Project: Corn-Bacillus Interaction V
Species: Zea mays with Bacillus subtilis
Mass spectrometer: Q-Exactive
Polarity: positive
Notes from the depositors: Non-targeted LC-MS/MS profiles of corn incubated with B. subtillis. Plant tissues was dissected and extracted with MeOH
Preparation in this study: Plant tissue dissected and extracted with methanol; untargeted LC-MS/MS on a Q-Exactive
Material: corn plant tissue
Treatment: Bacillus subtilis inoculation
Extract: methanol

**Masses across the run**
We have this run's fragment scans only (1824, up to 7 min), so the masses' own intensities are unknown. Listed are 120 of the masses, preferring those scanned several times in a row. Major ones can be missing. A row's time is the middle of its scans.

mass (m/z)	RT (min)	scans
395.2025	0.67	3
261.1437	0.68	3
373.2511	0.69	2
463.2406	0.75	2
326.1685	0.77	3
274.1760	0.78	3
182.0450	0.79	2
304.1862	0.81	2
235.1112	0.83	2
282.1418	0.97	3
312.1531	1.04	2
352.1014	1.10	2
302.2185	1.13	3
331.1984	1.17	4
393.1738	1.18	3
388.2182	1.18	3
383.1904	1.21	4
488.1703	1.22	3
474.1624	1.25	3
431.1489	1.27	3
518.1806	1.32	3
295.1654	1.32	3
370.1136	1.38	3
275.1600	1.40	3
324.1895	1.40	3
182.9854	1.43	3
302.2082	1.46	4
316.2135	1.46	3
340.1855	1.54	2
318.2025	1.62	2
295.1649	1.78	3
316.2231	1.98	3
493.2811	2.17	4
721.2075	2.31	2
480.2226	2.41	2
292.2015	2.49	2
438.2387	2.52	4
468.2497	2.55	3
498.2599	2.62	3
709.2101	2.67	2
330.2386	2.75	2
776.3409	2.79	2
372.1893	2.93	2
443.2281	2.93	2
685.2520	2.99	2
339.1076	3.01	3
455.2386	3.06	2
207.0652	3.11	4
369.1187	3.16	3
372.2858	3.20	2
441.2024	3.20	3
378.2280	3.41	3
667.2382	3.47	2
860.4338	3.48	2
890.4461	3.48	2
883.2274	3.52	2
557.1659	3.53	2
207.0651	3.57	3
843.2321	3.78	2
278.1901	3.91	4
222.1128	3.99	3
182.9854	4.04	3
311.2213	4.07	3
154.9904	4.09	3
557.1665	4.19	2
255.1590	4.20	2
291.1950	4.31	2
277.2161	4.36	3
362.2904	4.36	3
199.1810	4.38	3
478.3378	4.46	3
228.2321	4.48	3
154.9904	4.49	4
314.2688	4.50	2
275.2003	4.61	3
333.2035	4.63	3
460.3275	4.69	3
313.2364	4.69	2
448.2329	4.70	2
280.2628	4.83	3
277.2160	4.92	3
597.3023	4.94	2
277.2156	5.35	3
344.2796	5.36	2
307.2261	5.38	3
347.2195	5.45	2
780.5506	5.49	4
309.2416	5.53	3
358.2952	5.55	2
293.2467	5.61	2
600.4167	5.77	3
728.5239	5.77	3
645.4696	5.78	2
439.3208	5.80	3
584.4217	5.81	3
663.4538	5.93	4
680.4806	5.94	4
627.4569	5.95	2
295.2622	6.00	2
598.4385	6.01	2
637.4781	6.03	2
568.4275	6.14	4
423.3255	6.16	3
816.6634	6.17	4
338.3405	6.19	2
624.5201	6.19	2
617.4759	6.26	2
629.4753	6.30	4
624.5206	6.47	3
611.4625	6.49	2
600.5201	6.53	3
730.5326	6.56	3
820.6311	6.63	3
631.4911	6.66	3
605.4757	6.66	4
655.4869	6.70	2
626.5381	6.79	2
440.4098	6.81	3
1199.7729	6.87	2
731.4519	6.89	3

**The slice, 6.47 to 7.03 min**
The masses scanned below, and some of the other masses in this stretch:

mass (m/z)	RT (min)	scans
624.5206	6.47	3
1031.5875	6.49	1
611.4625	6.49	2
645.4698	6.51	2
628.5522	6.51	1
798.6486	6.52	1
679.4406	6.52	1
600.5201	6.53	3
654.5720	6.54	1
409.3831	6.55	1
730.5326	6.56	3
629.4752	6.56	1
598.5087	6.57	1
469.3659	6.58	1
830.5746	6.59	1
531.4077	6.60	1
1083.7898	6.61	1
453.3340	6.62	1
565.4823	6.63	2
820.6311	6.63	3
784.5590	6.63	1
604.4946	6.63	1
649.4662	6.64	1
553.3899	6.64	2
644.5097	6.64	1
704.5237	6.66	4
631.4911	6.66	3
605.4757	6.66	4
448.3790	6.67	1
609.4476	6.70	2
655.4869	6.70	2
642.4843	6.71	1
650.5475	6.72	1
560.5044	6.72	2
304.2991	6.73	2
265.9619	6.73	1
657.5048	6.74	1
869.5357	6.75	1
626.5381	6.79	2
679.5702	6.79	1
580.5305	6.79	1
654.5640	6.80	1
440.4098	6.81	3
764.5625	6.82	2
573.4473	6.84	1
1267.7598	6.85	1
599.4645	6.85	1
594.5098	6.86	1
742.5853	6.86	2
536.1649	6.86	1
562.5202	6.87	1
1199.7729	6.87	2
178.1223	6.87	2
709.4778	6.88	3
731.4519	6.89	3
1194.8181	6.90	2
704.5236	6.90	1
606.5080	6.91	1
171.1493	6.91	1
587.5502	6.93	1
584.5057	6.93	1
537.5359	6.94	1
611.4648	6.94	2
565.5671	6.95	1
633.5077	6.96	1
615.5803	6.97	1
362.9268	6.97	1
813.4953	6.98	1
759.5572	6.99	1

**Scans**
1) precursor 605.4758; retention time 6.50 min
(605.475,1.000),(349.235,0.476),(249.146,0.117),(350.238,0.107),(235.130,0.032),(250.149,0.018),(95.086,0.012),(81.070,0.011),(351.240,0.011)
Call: Tentative composition C35H66NaO6+. Estimated probability 0.62.
Fragment ions: m/z 235.130 C12H20NaO3+ | m/z 249.146 C13H22NaO3+ | m/z 349.235 C19H34NaO4+ | m/z 605.475 C35H66NaO6+ precursor

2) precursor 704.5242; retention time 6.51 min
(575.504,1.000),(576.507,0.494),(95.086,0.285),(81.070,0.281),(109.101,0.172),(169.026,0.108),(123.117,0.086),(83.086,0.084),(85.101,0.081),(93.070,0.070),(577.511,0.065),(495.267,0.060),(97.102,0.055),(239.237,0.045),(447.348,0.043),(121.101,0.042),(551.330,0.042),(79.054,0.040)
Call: Composition C38H75NO8P+; not identified further. Estimated probability 0.91.
Fragment ions: m/z 81.070 C6H9+ | m/z 83.086 C6H11+ | m/z 85.101 C6H13+ | m/z 93.070 C7H9+ | m/z 95.086 C7H11+ | m/z 97.102 C7H13+ | m/z 109.101 C8H13+ | m/z 121.101 C9H13+ | m/z 123.117 C9H15+ | m/z 169.026 C4H10O5P+ | m/z 239.237 C16H31O+ | m/z 575.504 C37H67O4+

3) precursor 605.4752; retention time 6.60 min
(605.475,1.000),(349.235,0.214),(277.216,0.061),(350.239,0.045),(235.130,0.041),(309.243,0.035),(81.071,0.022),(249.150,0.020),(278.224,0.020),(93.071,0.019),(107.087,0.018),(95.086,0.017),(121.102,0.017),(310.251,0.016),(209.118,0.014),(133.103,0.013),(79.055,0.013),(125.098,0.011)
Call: C35H66NaO6+; most likely C35H66O6 as [M+Na]+. No structure assigned. Estimated probability 0.82.
Fragment ions: m/z 79.055 C6H7+ | m/z 81.071 C6H9+ | m/z 93.071 C7H9+ | m/z 95.086 C7H11+ | m/z 107.087 C8H11+ | m/z 121.102 C9H13+ | m/z 209.118 C12H17O3+ | m/z 235.130 C12H20NaO3+ | m/z 249.150 C15H21O3+ | m/z 309.243 C19H33O3+ | m/z 349.235 C19H34NaO4+ | m/z 605.475 C35H66NaO6+ precursor

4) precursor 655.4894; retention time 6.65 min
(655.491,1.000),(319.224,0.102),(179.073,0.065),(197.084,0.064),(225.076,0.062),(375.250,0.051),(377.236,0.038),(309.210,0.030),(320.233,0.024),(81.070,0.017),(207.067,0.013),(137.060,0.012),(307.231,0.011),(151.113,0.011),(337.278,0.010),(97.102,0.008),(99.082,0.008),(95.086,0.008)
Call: C39H68NaO6+; most likely C39H68O6 as [M+Na]+. No structure assigned. This scan alone may not settle the call. Estimated probability 0.76.
Fragment ions: m/z 81.070 C6H9+ | m/z 95.086 C7H11+ | m/z 97.102 C7H13+ | m/z 137.060 C8H9O2+ | m/z 225.076 C11H13O5+ | m/z 319.224 C18H32NaO3+ | m/z 375.250 C21H36NaO4+ | m/z 655.491 C39H68NaO6+ precursor

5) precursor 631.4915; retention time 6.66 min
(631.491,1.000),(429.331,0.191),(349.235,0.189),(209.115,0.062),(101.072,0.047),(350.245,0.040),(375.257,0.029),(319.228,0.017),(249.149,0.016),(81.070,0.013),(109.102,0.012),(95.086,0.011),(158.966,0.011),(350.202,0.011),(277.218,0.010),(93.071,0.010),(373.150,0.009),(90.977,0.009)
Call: Tentative composition C37H68NaO6+.
Fragment ions: m/z 81.070 C6H9+ | m/z 93.071 C7H9+ | m/z 95.086 C7H11+ | m/z 109.102 C8H13+ | m/z 209.115 C10H18NaO3+ | m/z 249.149 C15H21O3+ | m/z 277.218 C18H29O2+ | m/z 319.228 C20H31O3+ | m/z 429.331 C26H46NaO3+ | m/z 631.491 C37H68NaO6+ precursor

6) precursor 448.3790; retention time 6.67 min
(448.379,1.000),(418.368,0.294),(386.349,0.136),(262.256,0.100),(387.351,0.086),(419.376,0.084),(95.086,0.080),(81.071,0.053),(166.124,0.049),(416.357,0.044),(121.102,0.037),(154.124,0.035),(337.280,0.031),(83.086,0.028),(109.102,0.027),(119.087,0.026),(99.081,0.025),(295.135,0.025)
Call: Tentative composition C28H50NO3+. Estimated probability 0.53.
Fragment ions: m/z 81.071 C6H9+ | m/z 83.086 C6H11+ | m/z 95.086 C7H11+ | m/z 99.081 C6H11O+ | m/z 109.102 C8H13+ | m/z 119.087 C9H11+ | m/z 121.102 C9H13+ | m/z 387.351 C26H45NO+• | m/z 418.368 C27H48NO2+ (CH2O lost) | m/z 419.376 C27H49NO2+• | m/z 448.379 C28H50NO3+ precursor

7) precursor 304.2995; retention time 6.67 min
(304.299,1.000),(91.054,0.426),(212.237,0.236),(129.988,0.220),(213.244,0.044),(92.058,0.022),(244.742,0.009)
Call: Benzododecinium, CCCCCCCCCCCC[N+](C)(C)Cc1ccccc1 or a close isomer (C21H38N, [M]+). Estimated probability 0.93.
Ranked candidates for C21H38N [M]+: Benzododecinium, CCCCCCCCCCCC[N+](C)(C)Cc1ccccc1 0.47 | something else 0.53
Fragment ions: m/z 91.054 C7H7+ | m/z 212.237 C14H30N+ (C7H8 lost) | m/z 304.299 C21H38N+ precursor

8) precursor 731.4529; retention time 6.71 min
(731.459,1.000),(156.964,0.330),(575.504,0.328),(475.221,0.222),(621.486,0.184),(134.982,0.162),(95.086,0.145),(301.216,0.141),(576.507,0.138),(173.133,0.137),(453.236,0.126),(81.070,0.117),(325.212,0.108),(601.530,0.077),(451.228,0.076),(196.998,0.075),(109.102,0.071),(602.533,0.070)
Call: Low-mass fragments fit 173.133 C13H17+, 109.102 C8H13+, 95.086 C7H11+, 81.070 C6H9+. Formula: undetermined. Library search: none.

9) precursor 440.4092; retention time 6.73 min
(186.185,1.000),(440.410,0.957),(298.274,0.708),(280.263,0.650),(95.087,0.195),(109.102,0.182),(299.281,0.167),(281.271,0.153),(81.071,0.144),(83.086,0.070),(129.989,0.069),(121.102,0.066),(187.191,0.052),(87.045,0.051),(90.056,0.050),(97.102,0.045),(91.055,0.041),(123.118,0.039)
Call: Composition C27H54NO3+; not identified further. Estimated probability 0.94.
Fragment ions: m/z 81.071 C6H9+ | m/z 83.086 C6H11+ | m/z 87.045 C4H7O2+ | m/z 90.056 C3H8NO2+ | m/z 91.055 C7H7+ | m/z 95.087 C7H11+ | m/z 97.102 C7H13+ | m/z 121.102 C9H13+ | m/z 186.185 C11H24NO+ | m/z 280.263 C18H34NO+ (C9H20O2 lost) | m/z 298.274 C18H36NO2+ (C9H18O lost) | m/z 440.410 C27H54NO3+ precursor

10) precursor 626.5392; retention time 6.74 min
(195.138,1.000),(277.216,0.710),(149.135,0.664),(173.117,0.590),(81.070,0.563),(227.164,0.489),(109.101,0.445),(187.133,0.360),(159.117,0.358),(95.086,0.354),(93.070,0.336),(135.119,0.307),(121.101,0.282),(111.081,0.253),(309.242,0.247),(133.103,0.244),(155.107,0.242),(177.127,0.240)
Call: Tentative composition C37H72NO6+. Estimated probability 0.78.
Fragment ions: m/z 81.070 C6H9+ | m/z 93.070 C7H9+ | m/z 95.086 C7H11+ | m/z 109.101 C8H13+ | m/z 111.081 C7H11O+ | m/z 121.101 C9H13+ | m/z 155.107 C9H15O2+ | m/z 159.117 C12H15+ | m/z 173.117 C9H17O3+ | m/z 177.127 C12H17O+ | m/z 187.133 C10H19O3+ | m/z 195.138 C12H19O2+ | m/z 227.164 C13H23O3+ | m/z 277.216 C18H29O2+ | m/z 309.242 C19H33O3+

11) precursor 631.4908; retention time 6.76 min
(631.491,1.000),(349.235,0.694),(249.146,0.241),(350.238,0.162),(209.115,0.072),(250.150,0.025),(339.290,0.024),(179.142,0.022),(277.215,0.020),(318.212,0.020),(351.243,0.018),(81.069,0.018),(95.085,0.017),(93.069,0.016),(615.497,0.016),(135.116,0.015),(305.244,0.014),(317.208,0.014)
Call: C37H68NaO6+; most likely C37H68O6 as [M+Na]+. No structure assigned. Estimated probability 0.74.
Fragment ions: m/z 209.115 C10H18NaO3+ | m/z 249.146 C13H22NaO3+ | m/z 631.491 C37H68NaO6+ precursor

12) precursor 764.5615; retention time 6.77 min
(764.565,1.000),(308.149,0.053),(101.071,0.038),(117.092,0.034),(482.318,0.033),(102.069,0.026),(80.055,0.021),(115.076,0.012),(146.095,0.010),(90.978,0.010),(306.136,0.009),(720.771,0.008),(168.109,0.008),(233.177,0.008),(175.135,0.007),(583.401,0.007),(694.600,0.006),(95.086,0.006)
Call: Tentative composition C42H79NNaO9+. This scan alone may not settle the call.

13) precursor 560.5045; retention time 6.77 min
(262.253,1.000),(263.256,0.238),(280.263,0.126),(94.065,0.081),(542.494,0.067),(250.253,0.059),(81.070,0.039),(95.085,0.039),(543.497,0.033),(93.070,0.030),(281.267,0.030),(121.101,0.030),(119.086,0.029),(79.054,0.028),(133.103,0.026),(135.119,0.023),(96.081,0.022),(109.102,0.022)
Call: C36H66NO3+; most likely C36H65NO3 as [M+H]+. No structure assigned. Estimated probability 0.96.
Fragment ions: m/z 94.065 C6H8N+ | m/z 250.253 C17H32N+ | m/z 262.253 C18H32N+ | m/z 280.263 C18H34NO+ | m/z 542.494 C36H64NO2+ (H2O lost)

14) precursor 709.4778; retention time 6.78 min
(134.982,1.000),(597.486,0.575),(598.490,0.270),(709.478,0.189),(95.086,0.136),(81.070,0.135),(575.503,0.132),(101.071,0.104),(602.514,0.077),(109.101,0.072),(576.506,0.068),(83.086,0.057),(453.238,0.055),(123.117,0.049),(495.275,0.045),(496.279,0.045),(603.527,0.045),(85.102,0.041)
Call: C38H71NaO8P+; most likely C38H71O8P as [M+Na]+. No structure assigned. Estimated probability 0.89.
Fragment ions: m/z 81.070 C6H9+ | m/z 83.086 C6H11+ | m/z 85.102 C6H13+ | m/z 95.086 C7H11+ | m/z 109.101 C8H13+ | m/z 123.117 C9H15+ | m/z 134.982 CH5NaO4P+ | m/z 453.238 C22H39NaO6P+ | m/z 709.478 C38H71NaO8P+ precursor

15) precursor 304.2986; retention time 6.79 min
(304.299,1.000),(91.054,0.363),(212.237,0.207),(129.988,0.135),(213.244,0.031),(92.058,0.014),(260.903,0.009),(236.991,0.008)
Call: Benzododecinium, CCCCCCCCCCCC[N+](C)(C)Cc1ccccc1 or a close isomer (C21H38N, [M]+). Estimated probability 0.92.
Fragment ions: m/z 91.054 C7H7+ | m/z 212.237 C14H30N+ (C7H8 lost) | m/z 304.299 C21H38N+ precursor

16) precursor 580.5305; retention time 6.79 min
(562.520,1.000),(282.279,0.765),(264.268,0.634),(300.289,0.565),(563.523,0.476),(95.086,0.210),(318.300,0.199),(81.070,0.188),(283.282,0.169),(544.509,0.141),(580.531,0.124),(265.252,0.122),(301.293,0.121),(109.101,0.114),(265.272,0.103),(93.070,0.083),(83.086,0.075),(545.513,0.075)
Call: C36H70NO4+; most likely C36H69NO4 as [M+H]+. No structure assigned. Estimated probability 0.99.
Fragment ions: m/z 81.070 C6H9+ | m/z 83.086 C6H11+ | m/z 93.070 C7H9+ | m/z 95.086 C7H11+ | m/z 109.101 C8H13+ | m/z 264.268 C18H34N+ | m/z 265.252 C18H33O+ | m/z 282.279 C18H36NO+ | m/z 300.289 C18H38NO2+ | m/z 318.300 C18H40NO3+ | m/z 544.509 C36H66NO2+ (2 H2O lost) | m/z 562.520 C36H68NO3+ (H2O lost) | m/z 580.531 C36H70NO4+ precursor

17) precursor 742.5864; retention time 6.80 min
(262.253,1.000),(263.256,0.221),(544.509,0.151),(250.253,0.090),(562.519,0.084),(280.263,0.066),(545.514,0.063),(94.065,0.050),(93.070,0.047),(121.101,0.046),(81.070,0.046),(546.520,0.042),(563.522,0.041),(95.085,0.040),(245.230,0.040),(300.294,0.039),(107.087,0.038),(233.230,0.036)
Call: [M+H]+ of HexCer 36:2;O3, C42H79NO9. Estimated probability 0.97.
Fragment ions: m/z 81.070 C6H9+ | m/z 93.070 C7H9+ | m/z 94.065 C6H8N+ | m/z 95.085 C7H11+ | m/z 121.101 C9H13+ | m/z 250.253 C17H32N+ | m/z 262.253 C18H32N+ | m/z 280.263 C18H34NO+ | m/z 544.509 C36H66NO2+ (C6H14O7 lost) | m/z 562.519 C36H68NO3+ (C6H12O6 lost)

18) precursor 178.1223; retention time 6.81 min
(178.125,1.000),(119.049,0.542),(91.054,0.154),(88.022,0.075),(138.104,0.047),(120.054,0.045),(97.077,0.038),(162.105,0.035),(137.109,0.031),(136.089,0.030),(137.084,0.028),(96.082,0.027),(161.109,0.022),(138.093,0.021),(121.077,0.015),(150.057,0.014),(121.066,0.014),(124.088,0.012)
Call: Mass differences fit C3H9N to 119.049. Tentative formulas, best first: C11H16NO+, score 0.66. Top candidate: [M+H]+ of C11H15NO. Under C11H16NO+: peaks explained: 119.049 C8H7O+, 91.054 C7H7+. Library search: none.

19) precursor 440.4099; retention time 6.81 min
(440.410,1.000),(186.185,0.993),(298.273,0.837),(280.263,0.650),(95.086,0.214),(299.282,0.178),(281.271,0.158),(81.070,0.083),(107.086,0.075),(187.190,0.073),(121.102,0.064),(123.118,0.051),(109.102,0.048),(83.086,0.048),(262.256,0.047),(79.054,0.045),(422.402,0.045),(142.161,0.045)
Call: Composition C27H54NO3+; not identified further. Estimated probability 0.94.
Fragment ions: m/z 79.054 C6H7+ | m/z 81.070 C6H9+ | m/z 83.086 C6H11+ | m/z 95.086 C7H11+ | m/z 107.086 C8H11+ | m/z 109.102 C8H13+ | m/z 121.102 C9H13+ | m/z 123.118 C9H15+ | m/z 186.185 C11H24NO+ | m/z 280.263 C18H34NO+ (C9H20O2 lost) | m/z 298.273 C18H36NO2+ (C9H18O lost) | m/z 440.410 C27H54NO3+ precursor

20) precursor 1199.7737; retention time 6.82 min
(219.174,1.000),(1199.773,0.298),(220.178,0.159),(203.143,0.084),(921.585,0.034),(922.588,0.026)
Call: [M+Na]+ of C73H108O12: Antioxidant 1010, CC(C)(C)c1cc(CCC(=O)OCC(COC(=O)CCc2cc(C(C)(C)C)c(O)c(C(C)(C)C)c2)(COC(=O)CCc2cc(C(C)(C)C)c(O)c(C(C)(C)C)c2)COC(=O)CCc2cc(C(C)(C)C)c(O)c(C(C)(C)C)c2)cc(C(C)(C)C)c1O. Estimated probability 0.96.
Ranked candidates for C73H108O12 [M+Na]+: Antioxidant 1010, CC(C)(C)c1cc(CCC(=O)OCC(COC(=O)CCc2cc(C(C)(C)C)c(O)c(C(C)(C)C)c2)(COC(=O)CCc2cc(C(C)(C)C)c(O)c(C(C)(C)C)c2)COC(=O)CCc2cc(C(C)(C)C)c(O)c(C(C)(C)C)c2)cc(C(C)(C)C)c1O 0.96 | something else 0.04
Fragment ions: m/z 203.143 C14H19O+ | m/z 219.174 C15H23O+ (*Cc1cc(C(C)(C)C)c(O)c(C(C)(C)C)c1) | m/z 1199.773 C73H108NaO12+ precursor

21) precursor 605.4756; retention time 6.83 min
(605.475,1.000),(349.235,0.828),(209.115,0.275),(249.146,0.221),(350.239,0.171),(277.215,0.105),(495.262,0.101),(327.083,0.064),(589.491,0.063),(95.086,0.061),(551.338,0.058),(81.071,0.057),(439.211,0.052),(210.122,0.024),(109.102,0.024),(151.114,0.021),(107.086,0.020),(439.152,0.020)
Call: Tentative composition C35H66NaO6+. Estimated probability 0.62.
Fragment ions: m/z 81.071 C6H9+ | m/z 95.086 C7H11+ | m/z 209.115 C10H18NaO3+ | m/z 249.146 C13H22NaO3+ | m/z 349.235 C19H34NaO4+ | m/z 605.475 C35H66NaO6+ precursor

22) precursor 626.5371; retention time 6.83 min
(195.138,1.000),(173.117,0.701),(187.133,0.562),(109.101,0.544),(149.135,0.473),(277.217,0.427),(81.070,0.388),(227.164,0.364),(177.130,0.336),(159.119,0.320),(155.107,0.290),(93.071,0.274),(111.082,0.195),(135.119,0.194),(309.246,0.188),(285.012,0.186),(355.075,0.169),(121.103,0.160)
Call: C37H72NO6+; most likely C37H68O6 as [M+NH4]+. No structure assigned. Estimated probability 0.76.
Fragment ions: m/z 81.070 C6H9+ | m/z 93.071 C7H9+ | m/z 109.101 C8H13+ | m/z 155.107 C9H15O2+ | m/z 173.117 C9H17O3+ | m/z 187.133 C10H19O3+ | m/z 195.138 C12H19O2+ | m/z 227.164 C13H23O3+ | m/z 277.217 C18H29O2+ | m/z 309.246 C22H31N+•

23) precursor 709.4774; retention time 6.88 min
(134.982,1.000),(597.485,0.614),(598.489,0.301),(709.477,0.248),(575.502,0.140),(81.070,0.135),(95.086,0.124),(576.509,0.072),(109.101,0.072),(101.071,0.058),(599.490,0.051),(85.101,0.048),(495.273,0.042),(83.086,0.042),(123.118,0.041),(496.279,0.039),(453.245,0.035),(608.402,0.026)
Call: C38H71NaO8P+; most likely C38H71O8P as [M+Na]+. No structure assigned. Estimated probability 0.96.
Fragment ions: m/z 81.070 C6H9+ | m/z 83.086 C6H11+ | m/z 85.101 C6H13+ | m/z 95.086 C7H11+ | m/z 109.101 C8H13+ | m/z 134.982 CH5NaO4P+ | m/z 709.477 C38H71NaO8P+ precursor

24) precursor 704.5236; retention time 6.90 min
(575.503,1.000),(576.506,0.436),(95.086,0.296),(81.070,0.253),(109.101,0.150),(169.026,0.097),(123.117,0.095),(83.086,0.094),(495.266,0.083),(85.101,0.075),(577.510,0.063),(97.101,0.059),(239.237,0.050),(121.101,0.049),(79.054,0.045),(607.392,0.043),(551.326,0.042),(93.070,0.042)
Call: Composition C38H75NO8P+; not identified further. Estimated probability 0.97. Likely class: Glycerophospholipids.
Fragment ions: m/z 79.054 C6H7+ | m/z 81.070 C6H9+ | m/z 83.086 C6H11+ | m/z 85.101 C6H13+ | m/z 93.070 C7H9+ | m/z 95.086 C7H11+ | m/z 97.101 C7H13+ | m/z 109.101 C8H13+ | m/z 121.101 C9H13+ | m/z 123.117 C9H15+ | m/z 169.026 C4H10O5P+ | m/z 239.237 C16H31O+ | m/z 575.503 C37H67O4+

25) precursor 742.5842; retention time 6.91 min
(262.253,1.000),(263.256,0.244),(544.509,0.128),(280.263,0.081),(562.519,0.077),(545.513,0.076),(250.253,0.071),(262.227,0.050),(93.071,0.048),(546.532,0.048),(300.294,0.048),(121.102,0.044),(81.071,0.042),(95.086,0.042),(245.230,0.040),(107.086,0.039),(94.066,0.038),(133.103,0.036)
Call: [M+H]+ of HexCer 36:2;O3, C42H79NO9. Estimated probability 0.96.
Fragment ions: m/z 81.071 C6H9+ | m/z 93.071 C7H9+ | m/z 95.086 C7H11+ | m/z 121.102 C9H13+ | m/z 250.253 C17H32N+ | m/z 262.253 C18H32N+ | m/z 280.263 C18H34NO+ | m/z 544.509 C36H66NO2+ (C6H14O7 lost) | m/z 545.513 C33H69O5+ (C9H11NO4 lost) | m/z 562.519 C36H68NO3+ (C6H12O6 lost)

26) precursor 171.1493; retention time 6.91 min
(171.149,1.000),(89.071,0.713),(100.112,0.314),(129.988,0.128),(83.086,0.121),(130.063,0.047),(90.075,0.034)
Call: C9H19N2O+; most likely C9H18N2O as [M+H]+. No structure assigned. Estimated probability 0.96.
Ranked candidates for C9H18N2O [M+H]+: 1-Cyclohexyl-3-ethylurea, CCNC(=O)NC1CCCCC1 0.23 | 2-amino-N-cyclohexylpropanamide, CC(N)C(=O)NC1CCCCC1 0.07 | something else 0.70
Fragment ions: m/z 83.086 C6H11+ (C3H8N2O lost) | m/z 89.071 C3H9N2O+ (C6H10 lost) | m/z 100.112 C6H14N+ (C3H5NO lost) | m/z 171.149 C9H19N2O+ precursor

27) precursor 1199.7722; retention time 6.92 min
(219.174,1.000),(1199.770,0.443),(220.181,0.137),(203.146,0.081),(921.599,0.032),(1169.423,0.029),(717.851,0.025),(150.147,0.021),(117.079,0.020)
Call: [M+Na]+ of C73H108O12: Antioxidant 1010, CC(C)(C)c1cc(CCC(=O)OCC(COC(=O)CCc2cc(C(C)(C)C)c(O)c(C(C)(C)C)c2)(COC(=O)CCc2cc(C(C)(C)C)c(O)c(C(C)(C)C)c2)COC(=O)CCc2cc(C(C)(C)C)c(O)c(C(C)(C)C)c2)cc(C(C)(C)C)c1O. Estimated probability 0.95.
Ranked candidates for C73H108O12 [M+Na]+: Antioxidant 1010, CC(C)(C)c1cc(CCC(=O)OCC(COC(=O)CCc2cc(C(C)(C)C)c(O)c(C(C)(C)C)c2)(COC(=O)CCc2cc(C(C)(C)C)c(O)c(C(C)(C)C)c2)COC(=O)CCc2cc(C(C)(C)C)c(O)c(C(C)(C)C)c2)cc(C(C)(C)C)c1O 0.95 | something else 0.05
Fragment ions: m/z 219.174 C15H23O+ (*Cc1cc(C(C)(C)C)c(O)c(C(C)(C)C)c1) | m/z 1199.770 C73H108NaO12+ precursor

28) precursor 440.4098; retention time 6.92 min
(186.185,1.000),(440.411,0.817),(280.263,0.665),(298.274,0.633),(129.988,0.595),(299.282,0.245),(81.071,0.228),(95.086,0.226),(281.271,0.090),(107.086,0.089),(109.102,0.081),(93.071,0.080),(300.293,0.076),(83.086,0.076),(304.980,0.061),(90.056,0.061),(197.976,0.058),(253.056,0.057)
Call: Composition C27H54NO3+; not identified further. Estimated probability 0.94.
Fragment ions: m/z 81.071 C6H9+ | m/z 83.086 C6H11+ | m/z 90.056 C3H8NO2+ | m/z 93.071 C7H9+ | m/z 95.086 C7H11+ | m/z 107.086 C8H11+ | m/z 186.185 C11H24NO+ | m/z 280.263 C18H34NO+ (C9H20O2 lost) | m/z 298.274 C18H36NO2+ (C9H18O lost) | m/z 440.411 C27H54NO3+ precursor

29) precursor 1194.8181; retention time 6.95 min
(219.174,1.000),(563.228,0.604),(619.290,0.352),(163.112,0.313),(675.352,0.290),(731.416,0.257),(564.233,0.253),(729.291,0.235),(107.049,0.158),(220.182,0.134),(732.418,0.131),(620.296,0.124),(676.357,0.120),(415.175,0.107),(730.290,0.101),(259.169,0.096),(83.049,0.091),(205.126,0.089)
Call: Appears at about the same time as scan 20, and the two masses fit one molecule, C73H108O12, as [M+Na]+ there and [M+NH4]+ here. [M+NH4]+ of C73H108O12, probably Antioxidant 1010, CC(C)(C)c1cc(CCC(=O)OCC(COC(=O)CCc2cc(C(C)(C)C)c(O)c(C(C)(C)C)c2)(COC(=O)CCc2cc(C(C)(C)C)c(O)c(C(C)(C)C)c2)COC(=O)CCc2cc(C(C)(C)C)c(O)c(C(C)(C)C)c2)cc(C(C)(C)C)c1O. Estimated probability 0.83.
Ranked candidates for C73H108O12 [M+NH4]+: Antioxidant 1010, CC(C)(C)c1cc(CCC(=O)OCC(COC(=O)CCc2cc(C(C)(C)C)c(O)c(C(C)(C)C)c2)(COC(=O)CCc2cc(C(C)(C)C)c(O)c(C(C)(C)C)c2)COC(=O)CCc2cc(C(C)(C)C)c(O)c(C(C)(C)C)c2)cc(C(C)(C)C)c1O 0.83 | something else 0.17
Fragment ions: m/z 83.049 C5H7O+ | m/z 107.049 C7H7O+ hydroxybenzyl | m/z 163.112 C11H15O+ | m/z 219.174 C15H23O+ (*Cc1cc(C(C)(C)C)c(O)c(C(C)(C)C)c1) | m/z 220.182 C15H24O+• | m/z 259.169 C17H23O2+ | m/z 415.175 C23H27O7+ | m/z 675.352 C40H51O9+ | m/z 729.291 C41H45O12+ | m/z 730.290 C40H44NO12+ | m/z 731.416 C44H59O9+ | m/z 732.418 C44H60O9+•

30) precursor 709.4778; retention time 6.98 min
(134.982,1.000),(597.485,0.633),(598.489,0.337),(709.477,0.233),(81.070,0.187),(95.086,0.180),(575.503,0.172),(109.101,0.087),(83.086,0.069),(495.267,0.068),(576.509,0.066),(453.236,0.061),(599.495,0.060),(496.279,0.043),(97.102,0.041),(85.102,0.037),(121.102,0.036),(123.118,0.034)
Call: C38H71NaO8P+; most likely C38H71O8P as [M+Na]+. No structure assigned. Estimated probability 0.90. Likely class: Glycerophospholipids.
Fragment ions: m/z 81.070 C6H9+ | m/z 83.086 C6H11+ | m/z 95.086 C7H11+ | m/z 97.102 C7H13+ | m/z 109.101 C8H13+ | m/z 134.982 CH5NaO4P+ | m/z 453.236 C22H39NaO6P+ | m/z 598.489 C37H67NaO4+• | m/z 709.477 C38H71NaO8P+ precursor

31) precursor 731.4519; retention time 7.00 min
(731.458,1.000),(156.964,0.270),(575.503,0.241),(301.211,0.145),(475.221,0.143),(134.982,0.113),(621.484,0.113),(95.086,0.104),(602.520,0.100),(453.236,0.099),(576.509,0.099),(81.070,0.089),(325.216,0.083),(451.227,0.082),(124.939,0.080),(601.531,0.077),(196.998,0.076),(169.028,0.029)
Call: Low-mass fragments fit 95.086 C7H11+, 81.070 C6H9+. Formula: undetermined. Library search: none.

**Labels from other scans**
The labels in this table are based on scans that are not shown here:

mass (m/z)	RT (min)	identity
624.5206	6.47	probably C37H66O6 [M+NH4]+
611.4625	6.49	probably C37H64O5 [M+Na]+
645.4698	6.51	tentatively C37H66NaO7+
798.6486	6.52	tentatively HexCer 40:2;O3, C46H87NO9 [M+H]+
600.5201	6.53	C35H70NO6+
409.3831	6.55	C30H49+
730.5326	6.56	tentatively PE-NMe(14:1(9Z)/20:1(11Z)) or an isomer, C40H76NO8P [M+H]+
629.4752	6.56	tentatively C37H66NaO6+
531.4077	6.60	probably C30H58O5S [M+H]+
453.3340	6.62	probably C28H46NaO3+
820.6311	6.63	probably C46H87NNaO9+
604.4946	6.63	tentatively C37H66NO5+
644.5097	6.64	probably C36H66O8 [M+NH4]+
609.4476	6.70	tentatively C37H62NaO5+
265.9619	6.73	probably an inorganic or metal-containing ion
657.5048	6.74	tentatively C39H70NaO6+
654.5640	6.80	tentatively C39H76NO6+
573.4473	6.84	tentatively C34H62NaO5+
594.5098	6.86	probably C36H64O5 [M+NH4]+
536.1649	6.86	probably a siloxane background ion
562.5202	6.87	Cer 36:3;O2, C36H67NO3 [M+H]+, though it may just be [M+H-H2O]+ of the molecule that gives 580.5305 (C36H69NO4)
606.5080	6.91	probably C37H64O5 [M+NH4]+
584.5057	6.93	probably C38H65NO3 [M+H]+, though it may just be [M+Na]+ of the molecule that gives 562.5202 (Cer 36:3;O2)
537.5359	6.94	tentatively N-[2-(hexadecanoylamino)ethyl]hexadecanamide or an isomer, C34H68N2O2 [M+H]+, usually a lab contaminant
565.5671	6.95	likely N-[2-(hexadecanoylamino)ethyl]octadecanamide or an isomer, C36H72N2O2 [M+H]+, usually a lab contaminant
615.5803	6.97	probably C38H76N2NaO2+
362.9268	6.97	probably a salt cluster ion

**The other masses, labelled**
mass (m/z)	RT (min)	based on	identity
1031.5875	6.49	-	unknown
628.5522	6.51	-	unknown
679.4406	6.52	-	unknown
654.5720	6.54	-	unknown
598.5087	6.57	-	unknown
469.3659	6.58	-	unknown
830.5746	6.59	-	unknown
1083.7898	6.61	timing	probably [2M+Na]+ of the molecule that gives 531.4077 (C30H58O5S)
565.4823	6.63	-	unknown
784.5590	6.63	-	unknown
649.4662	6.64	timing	probably [M+Na]+ of the molecule that gives 644.5097 (C36H66O8)
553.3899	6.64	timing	probably [M+Na]+ of the molecule that gives 531.4077 (C30H58O5S)
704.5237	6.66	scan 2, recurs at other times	C38H75NO8P+ (perhaps background, or a peak's tail)
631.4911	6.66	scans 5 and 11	probably C37H68O6 [M+Na]+
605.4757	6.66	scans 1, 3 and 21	probably C35H66O6 [M+Na]+
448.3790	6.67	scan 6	tentatively C28H50NO3+
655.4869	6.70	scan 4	probably C39H68O6 [M+Na]+
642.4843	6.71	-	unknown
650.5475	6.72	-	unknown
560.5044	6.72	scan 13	probably C36H65NO3 [M+H]+
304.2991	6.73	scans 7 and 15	Benzododecinium or an isomer, C21H38N [M]+, usually a lab contaminant
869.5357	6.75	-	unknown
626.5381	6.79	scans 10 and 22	probably C37H68O6 [M+NH4]+
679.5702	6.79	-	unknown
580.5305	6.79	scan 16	probably C36H69NO4 [M+H]+
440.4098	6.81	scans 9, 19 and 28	C27H54NO3+
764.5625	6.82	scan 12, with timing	probably [M+Na]+ of the molecule that gives 742.5853 (HexCer 36:2;O3)
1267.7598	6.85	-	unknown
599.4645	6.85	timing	probably [M+Na]+ of the molecule that gives 594.5098 (C36H64O5)
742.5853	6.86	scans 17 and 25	HexCer 36:2;O3, C42H79NO9 [M+H]+
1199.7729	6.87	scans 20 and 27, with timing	probably [M+Na]+ of the molecule that gives 1194.8181 (likely Antioxidant 1010), usually a lab contaminant
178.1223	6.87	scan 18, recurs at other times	unknown (perhaps background, or a peak's tail)
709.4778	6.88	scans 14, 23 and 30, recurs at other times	probably C38H71O8P [M+Na]+ (perhaps background, or a peak's tail)
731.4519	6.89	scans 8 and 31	unknown
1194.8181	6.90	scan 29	likely Antioxidant 1010, C73H108O12 [M+NH4]+, usually a lab contaminant
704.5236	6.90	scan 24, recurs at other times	C38H75NO8P+ (perhaps background, or a peak's tail)
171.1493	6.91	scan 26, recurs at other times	probably C9H18N2O [M+H]+ (perhaps background, or a peak's tail)
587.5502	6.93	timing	probably [M+Na]+ of the molecule that gives 565.5671 (likely N-[2-(hexadecanoylamino)ethyl]octadecanamide or an isomer), usually a lab contaminant
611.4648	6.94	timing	probably [M+Na]+ of the molecule that gives 606.5080 (C37H64O5)
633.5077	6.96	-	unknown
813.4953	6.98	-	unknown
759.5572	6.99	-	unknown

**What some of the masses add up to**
- At 6.60 min, 3 masses probably come from one molecule, C30H58O5S: 531.4077 [M+H]+, 553.3899 [M+Na]+ and 1083.7898 [2M+Na]+.
- At 6.64 min, 2 masses probably come from one molecule, C36H66O8: 644.5097 [M+NH4]+ and 649.4662 [M+Na]+.
- At 6.86 min, 2 masses probably come from one molecule, C36H64O5: 594.5098 [M+NH4]+ and 599.4645 [M+Na]+.
- At 6.86 min, 2 masses probably come from one molecule, HexCer 36:2;O3 (C42H79NO9): 742.5853 [M+H]+ and 764.5625 [M+Na]+.
- At 6.90 min, 2 masses probably come from one molecule, likely Antioxidant 1010 (C73H108O12), usually a lab contaminant: 1194.8181 [M+NH4]+ and 1199.7729 [M+Na]+.
- At 6.91 min, 2 masses probably come from one molecule, C37H64O5: 606.5080 [M+NH4]+ and 611.4648 [M+Na]+.
- At 6.95 min, 2 masses probably come from one molecule, likely N-[2-(hexadecanoylamino)ethyl]octadecanamide or an isomer (C36H72N2O2), usually a lab contaminant: 565.5671 [M+H]+ and 587.5502 [M+Na]+.